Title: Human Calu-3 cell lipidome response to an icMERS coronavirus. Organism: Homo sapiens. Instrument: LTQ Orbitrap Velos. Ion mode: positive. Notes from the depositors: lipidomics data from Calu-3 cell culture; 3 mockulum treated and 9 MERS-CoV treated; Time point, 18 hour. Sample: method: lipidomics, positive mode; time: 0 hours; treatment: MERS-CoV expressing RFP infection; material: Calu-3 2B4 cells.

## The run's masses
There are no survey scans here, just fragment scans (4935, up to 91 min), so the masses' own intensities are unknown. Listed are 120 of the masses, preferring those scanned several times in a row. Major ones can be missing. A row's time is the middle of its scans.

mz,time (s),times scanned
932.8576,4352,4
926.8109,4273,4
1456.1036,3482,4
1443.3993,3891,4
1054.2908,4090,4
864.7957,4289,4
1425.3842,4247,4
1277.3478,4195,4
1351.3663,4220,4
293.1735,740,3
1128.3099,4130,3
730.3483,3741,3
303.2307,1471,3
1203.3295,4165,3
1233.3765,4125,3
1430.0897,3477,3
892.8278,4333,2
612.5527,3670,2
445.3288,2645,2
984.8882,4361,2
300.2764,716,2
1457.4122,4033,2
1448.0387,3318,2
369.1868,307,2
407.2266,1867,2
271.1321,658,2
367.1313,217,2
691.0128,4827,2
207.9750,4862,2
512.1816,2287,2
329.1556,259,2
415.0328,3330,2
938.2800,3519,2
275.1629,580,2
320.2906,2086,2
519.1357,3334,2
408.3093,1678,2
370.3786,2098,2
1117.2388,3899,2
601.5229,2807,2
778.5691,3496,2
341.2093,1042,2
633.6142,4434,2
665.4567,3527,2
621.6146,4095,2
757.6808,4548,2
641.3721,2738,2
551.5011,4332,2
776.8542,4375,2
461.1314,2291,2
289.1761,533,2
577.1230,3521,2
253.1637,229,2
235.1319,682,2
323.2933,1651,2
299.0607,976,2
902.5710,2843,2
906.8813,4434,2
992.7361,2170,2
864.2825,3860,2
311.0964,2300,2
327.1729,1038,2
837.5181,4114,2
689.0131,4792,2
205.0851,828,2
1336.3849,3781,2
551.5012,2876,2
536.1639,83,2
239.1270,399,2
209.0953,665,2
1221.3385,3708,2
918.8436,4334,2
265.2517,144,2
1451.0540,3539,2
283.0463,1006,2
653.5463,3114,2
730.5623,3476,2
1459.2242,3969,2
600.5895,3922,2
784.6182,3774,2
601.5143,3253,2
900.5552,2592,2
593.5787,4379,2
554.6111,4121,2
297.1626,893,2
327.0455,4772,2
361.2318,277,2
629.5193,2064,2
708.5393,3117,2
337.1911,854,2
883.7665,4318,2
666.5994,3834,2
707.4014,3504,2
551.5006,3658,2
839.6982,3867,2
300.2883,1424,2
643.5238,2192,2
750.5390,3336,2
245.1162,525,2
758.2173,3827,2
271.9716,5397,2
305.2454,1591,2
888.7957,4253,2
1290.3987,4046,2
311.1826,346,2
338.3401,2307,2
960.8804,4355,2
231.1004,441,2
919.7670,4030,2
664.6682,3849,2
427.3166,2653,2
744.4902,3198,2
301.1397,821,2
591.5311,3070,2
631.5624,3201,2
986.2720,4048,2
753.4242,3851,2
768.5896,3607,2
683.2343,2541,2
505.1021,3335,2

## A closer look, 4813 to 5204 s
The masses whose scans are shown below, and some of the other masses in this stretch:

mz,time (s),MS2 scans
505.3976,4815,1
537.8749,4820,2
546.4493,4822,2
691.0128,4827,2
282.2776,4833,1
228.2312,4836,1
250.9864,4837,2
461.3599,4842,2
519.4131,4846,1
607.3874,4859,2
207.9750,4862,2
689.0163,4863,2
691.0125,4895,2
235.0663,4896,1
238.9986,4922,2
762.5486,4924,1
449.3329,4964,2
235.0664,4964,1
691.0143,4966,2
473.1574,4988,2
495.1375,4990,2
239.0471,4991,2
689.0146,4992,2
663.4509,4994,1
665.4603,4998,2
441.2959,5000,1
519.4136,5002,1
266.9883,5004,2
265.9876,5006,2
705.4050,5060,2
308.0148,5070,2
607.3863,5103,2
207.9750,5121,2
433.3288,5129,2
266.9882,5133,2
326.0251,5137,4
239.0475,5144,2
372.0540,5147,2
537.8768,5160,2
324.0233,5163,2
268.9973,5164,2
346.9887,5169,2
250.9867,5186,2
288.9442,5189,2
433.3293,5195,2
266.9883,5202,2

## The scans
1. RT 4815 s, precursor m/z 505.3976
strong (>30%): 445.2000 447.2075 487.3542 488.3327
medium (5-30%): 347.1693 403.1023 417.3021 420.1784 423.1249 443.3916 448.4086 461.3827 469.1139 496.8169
Best ion formula, uncertain: C30H53N2O4+. This scan alone may not settle the call.

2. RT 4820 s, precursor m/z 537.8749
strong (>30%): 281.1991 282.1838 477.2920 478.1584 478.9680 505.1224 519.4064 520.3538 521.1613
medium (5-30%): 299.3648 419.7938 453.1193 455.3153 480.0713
Likely inorganic or metal-containing ion. This scan alone may not settle the call. Estimated probability 0.77.

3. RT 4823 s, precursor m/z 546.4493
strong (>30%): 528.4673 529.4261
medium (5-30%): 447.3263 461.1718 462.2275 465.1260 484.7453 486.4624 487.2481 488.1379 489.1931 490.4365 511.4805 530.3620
Best ion formula, uncertain: C34H60NO4+.

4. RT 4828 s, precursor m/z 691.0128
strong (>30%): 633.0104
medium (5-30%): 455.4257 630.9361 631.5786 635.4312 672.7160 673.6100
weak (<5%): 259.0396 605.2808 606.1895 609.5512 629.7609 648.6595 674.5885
Likely inorganic or metal-containing ion. This scan alone may not settle the call. Estimated probability 0.78.

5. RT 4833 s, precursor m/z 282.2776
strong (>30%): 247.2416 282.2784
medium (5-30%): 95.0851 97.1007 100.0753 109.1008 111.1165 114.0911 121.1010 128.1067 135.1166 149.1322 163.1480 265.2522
A weak lead: FA 18:1 amide, C18H35NO, [M+H]+. Estimated probability 0.61.
Peak assignments:
95.0851 C7H11+ (C11H25NO lost)
97.1007 C7H13+ (C11H23NO lost)
100.0753 C5H10NO+ (C13H26 lost)
109.1008 C8H13+ (C10H23NO lost)
111.1165 C8H15+ (C10H21NO lost)
114.0911 C6H12NO+ (C12H24 lost)
121.1010 C9H13+
128.1067 C7H14NO+ (C11H22 lost)
135.1166 C10H15+
149.1322 C11H17+
247.2416 C18H31+ (H2O + NH3 lost)
265.2522 C18H33O+ (NH3 lost)
282.2784 C18H36NO+ (precursor)

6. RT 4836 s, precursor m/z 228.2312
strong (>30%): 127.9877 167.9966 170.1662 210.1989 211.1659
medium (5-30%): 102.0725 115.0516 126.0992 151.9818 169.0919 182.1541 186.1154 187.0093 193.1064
Best ion formula, uncertain: C14H30NO+. Some main peaks are unassigned, so the spectrum may be mixed.

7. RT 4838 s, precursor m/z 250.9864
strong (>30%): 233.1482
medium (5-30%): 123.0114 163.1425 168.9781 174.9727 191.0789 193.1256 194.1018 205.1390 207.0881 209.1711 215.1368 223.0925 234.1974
Likely inorganic or metal-containing ion. This scan alone may not settle the call. Estimated probability 0.78.

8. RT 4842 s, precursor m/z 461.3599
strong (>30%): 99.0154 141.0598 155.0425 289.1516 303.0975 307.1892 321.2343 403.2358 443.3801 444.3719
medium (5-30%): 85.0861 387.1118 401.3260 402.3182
Best ion formula, uncertain: C29H49O4+. This scan alone may not settle the call. Some main peaks are unassigned, so the spectrum may be mixed.

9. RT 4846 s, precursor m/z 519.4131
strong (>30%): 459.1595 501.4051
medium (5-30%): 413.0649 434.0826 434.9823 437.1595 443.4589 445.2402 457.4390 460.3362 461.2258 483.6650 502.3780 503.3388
Best ion formula, uncertain: C31H55N2O4+.

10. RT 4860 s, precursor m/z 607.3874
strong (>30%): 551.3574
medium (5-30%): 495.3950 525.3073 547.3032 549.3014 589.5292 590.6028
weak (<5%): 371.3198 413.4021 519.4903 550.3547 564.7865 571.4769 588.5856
Best ion formula, uncertain: C38H56O4P+. This scan alone may not settle the call. Some main peaks are unassigned, so the spectrum may be mixed.

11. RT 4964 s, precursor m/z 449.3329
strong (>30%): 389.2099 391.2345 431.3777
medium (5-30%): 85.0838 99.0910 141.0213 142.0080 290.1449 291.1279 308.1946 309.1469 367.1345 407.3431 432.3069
Mass differences fit NH3 to 432.3069. Low-mass fragments fit 99.0910 C5H11N2+.

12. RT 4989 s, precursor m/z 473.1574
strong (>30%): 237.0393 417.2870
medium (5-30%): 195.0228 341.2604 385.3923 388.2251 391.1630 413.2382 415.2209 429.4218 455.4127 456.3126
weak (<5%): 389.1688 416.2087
Best ion formula, uncertain: C23H26ClN4O5+. This scan alone may not settle the call.

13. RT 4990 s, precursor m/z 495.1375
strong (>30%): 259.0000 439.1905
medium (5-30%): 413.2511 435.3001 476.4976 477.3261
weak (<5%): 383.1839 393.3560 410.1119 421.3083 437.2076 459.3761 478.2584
Best ion formula, uncertain: C23H25ClN4NaO5+. Another ion of the same compound would help confirm this.

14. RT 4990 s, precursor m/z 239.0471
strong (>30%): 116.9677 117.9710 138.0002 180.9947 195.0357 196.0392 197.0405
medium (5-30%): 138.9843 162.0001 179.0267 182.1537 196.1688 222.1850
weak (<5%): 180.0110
Likely inorganic or metal-containing ion. This scan alone may not settle the call. Estimated probability 0.78.

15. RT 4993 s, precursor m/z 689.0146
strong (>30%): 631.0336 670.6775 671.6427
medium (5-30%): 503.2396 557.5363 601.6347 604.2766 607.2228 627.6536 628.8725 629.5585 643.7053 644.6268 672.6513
Likely inorganic or metal-containing ion. This scan alone may not settle the call. Estimated probability 0.78.

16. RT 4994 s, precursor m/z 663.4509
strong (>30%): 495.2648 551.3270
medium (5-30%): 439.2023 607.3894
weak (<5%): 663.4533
Tentatively Tris(2,4-di-tert-butylphenyl)phosphate, CC(C)(C)c1ccc(OP(=O)(Oc2ccc(C(C)(C)C)cc2C(C)(C)C)Oc2ccc(C(C)(C)C)cc2C(C)(C)C)c(C(C)(C)C)c1 (C42H63O4P, [M+H]+). Estimated probability 0.54. Likely class: Organic phosphoric acids and derivatives.
Peak assignments:
439.2023 C26H32O4P+
495.2648 C30H40O4P+ (C12H24 lost)
551.3270 C34H48O4P+ (C8H16 lost)
607.3894 C38H56O4P+ (C4H8 lost)
663.4533 C42H64O4P+ (precursor)
Structure candidates for C42H63O4P [M+H]+, most likely first:
Tris(2,4-di-tert-butylphenyl)phosphate, CC(C)(C)c1ccc(OP(=O)(Oc2ccc(C(C)(C)C)cc2C(C)(C)C)Oc2ccc(C(C)(C)C)cc2C(C)(C)C)c(C(C)(C)C)c1 (54%)
tris(3,5-ditert-butylphenyl) phosphate, CC(C)(C)c1cc(OP(=O)(Oc2cc(C(C)(C)C)cc(C(C)(C)C)c2)Oc2cc(C(C)(C)C)cc(C(C)(C)C)c2)cc(C(C)(C)C)c1 (4%)
something else (42%)

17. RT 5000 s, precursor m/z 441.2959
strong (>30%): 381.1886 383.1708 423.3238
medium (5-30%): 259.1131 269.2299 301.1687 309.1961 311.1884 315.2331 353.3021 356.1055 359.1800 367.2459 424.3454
Best ion formula, uncertain: C26H42NaO4+. This scan alone may not settle the call.

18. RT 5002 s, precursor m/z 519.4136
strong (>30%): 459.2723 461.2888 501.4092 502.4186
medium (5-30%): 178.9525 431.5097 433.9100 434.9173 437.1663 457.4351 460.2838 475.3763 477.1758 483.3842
Best ion formula, uncertain: C31H55N2O4+.

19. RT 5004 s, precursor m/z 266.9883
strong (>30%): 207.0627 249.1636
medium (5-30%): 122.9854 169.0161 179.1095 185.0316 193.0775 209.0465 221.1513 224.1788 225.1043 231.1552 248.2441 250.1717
Likely inorganic or metal-containing ion. This scan alone may not settle the call. Estimated probability 0.78.

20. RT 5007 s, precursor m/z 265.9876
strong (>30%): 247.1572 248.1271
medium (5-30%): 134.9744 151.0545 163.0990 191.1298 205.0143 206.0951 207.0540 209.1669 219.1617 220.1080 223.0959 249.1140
Likely inorganic or metal-containing ion. This scan alone may not settle the call. Estimated probability 0.78.

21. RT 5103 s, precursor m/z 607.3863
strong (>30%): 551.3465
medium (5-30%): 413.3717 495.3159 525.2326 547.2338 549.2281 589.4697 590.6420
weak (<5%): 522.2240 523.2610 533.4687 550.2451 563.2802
Best ion formula, uncertain: C38H56O4P+. This scan alone may not settle the call.

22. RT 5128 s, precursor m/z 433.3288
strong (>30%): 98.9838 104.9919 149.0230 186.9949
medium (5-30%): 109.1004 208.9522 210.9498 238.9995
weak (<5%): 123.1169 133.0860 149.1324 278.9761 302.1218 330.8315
Best ion formula, uncertain: C27H45O4+. This scan alone may not settle the call. Some main peaks are unassigned, so the spectrum may be mixed.

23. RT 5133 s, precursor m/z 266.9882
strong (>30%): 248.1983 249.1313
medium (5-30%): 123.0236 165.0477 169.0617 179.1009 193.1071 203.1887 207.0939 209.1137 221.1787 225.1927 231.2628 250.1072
Likely inorganic or metal-containing ion. This scan alone may not settle the call. Estimated probability 0.78.

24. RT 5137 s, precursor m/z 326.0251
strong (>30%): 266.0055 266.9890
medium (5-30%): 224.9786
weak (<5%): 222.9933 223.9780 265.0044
Candidate ion formulas, none certain: C12H12N3O4S2+, score 0.71. If right, neutral C12H11N3O4S2, [M+H]+. Assuming C12H12N3O4S2+: assigned product ions: 266.9890 C10H7N2O3S2+, 266.0055 C10H8N3O2S2+, 224.9786 C8H5N2O2S2+, 223.9780 C4H6N3O4S2+. Mass differences fit C2H4O2 to 266.0055.

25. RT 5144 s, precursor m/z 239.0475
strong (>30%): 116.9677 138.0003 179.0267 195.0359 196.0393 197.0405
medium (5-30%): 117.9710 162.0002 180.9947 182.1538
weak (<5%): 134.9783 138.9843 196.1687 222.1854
Likely inorganic or metal-containing ion. This scan alone may not settle the call. Estimated probability 0.78.

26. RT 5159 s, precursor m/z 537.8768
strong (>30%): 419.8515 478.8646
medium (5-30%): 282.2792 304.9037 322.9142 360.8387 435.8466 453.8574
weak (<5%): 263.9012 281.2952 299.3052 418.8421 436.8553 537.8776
Likely inorganic or metal-containing ion. Estimated probability 0.80.

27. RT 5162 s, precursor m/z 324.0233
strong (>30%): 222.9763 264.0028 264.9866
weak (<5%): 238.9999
Candidate ion formulas, none certain: C8H16KNO8P+, score 0.45. Mass differences fit C2H4O2 to 264.0028.

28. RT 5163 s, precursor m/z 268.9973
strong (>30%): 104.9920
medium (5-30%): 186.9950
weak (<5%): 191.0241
Likely salt cluster ion: C6H9O6Na4+. Estimated probability 0.97.

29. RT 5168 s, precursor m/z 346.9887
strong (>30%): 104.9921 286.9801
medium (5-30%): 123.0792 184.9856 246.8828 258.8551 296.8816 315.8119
Likely inorganic or metal-containing ion. Estimated probability 0.65.

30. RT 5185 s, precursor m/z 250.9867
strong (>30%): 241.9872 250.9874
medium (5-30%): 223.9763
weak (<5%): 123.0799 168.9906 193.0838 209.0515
Likely inorganic or metal-containing ion. Estimated probability 0.80.

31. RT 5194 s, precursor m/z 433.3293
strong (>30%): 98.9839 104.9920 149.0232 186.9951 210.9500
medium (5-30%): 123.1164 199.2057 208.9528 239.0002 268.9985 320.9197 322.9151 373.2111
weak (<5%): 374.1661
Best ion formula, uncertain: C27H45O4+. This scan alone may not settle the call. Some main peaks are unassigned, so the spectrum may be mixed.

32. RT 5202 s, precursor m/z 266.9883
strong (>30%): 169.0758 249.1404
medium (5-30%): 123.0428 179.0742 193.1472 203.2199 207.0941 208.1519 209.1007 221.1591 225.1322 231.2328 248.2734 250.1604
Likely inorganic or metal-containing ion. This scan alone may not settle the call. Estimated probability 0.78.

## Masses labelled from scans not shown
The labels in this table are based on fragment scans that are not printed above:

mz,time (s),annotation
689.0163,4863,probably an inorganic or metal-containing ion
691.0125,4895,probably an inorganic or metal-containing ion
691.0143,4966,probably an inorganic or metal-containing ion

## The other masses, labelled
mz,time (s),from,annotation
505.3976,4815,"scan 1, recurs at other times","tentatively C30H53N2O4+ (perhaps background, or a peak's tail)"
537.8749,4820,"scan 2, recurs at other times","probably an inorganic or metal-containing ion (perhaps background, or a peak's tail)"
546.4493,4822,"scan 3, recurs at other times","tentatively C34H60NO4+ (perhaps background, or a peak's tail)"
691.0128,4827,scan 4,probably an inorganic or metal-containing ion
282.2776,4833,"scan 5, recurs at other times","tentatively FA 18:1 amide, C18H35NO [M+H]+, usually a lab contaminant (perhaps background, or a peak's tail)"
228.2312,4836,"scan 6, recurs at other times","tentatively C14H30NO+ (the spectrum may be mixed) (perhaps background, or a peak's tail)"
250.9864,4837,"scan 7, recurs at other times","probably an inorganic or metal-containing ion (perhaps background, or a peak's tail)"
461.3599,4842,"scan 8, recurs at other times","tentatively C29H49O4+ (the spectrum may be mixed) (perhaps background, or a peak's tail)"
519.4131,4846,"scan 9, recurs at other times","tentatively C31H55N2O4+ (perhaps background, or a peak's tail)"
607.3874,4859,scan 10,tentatively C38H56O4P+ (the spectrum may be mixed)
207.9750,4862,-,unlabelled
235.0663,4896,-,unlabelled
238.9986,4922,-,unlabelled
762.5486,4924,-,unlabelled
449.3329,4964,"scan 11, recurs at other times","unlabelled (perhaps background, or a peak's tail)"
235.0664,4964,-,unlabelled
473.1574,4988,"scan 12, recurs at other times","tentatively C23H26ClN4O5+ (perhaps background, or a peak's tail)"
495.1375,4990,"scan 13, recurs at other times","tentatively C23H25ClN4NaO5+ (perhaps background, or a peak's tail)"
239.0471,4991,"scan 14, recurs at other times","probably an inorganic or metal-containing ion (perhaps background, or a peak's tail)"
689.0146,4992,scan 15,probably an inorganic or metal-containing ion
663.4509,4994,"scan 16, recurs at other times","tentatively Tris(2,4-di-tert-butylphenyl)phosphate, C42H63O4P [M+H]+, usually a lab contaminant (perhaps background, or a peak's tail)"
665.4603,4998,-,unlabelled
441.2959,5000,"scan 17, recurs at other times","tentatively C26H42NaO4+ (perhaps background, or a peak's tail)"
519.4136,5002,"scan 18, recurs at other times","tentatively C31H55N2O4+ (perhaps background, or a peak's tail)"
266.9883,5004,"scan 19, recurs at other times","probably an inorganic or metal-containing ion (perhaps background, or a peak's tail)"
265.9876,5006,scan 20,probably an inorganic or metal-containing ion
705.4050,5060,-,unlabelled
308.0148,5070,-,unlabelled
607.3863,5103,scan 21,tentatively C38H56O4P+
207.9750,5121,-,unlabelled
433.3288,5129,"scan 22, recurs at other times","tentatively C27H45O4+ (the spectrum may be mixed) (perhaps background, or a peak's tail)"
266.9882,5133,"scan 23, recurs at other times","probably an inorganic or metal-containing ion (perhaps background, or a peak's tail)"
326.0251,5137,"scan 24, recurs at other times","unlabelled (perhaps background, or a peak's tail)"
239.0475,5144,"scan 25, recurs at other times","probably an inorganic or metal-containing ion (perhaps background, or a peak's tail)"
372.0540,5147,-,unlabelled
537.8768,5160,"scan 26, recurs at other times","probably an inorganic or metal-containing ion (perhaps background, or a peak's tail)"
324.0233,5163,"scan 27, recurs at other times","unlabelled (perhaps background, or a peak's tail)"
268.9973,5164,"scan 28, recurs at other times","probably a salt cluster ion (perhaps background, or a peak's tail)"
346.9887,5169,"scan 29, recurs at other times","probably an inorganic or metal-containing ion (perhaps background, or a peak's tail)"
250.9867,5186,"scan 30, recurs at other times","probably an inorganic or metal-containing ion (perhaps background, or a peak's tail)"
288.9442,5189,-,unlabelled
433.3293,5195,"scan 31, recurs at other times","tentatively C27H45O4+ (the spectrum may be mixed) (perhaps background, or a peak's tail)"
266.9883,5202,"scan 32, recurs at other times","probably an inorganic or metal-containing ion (perhaps background, or a peak's tail)"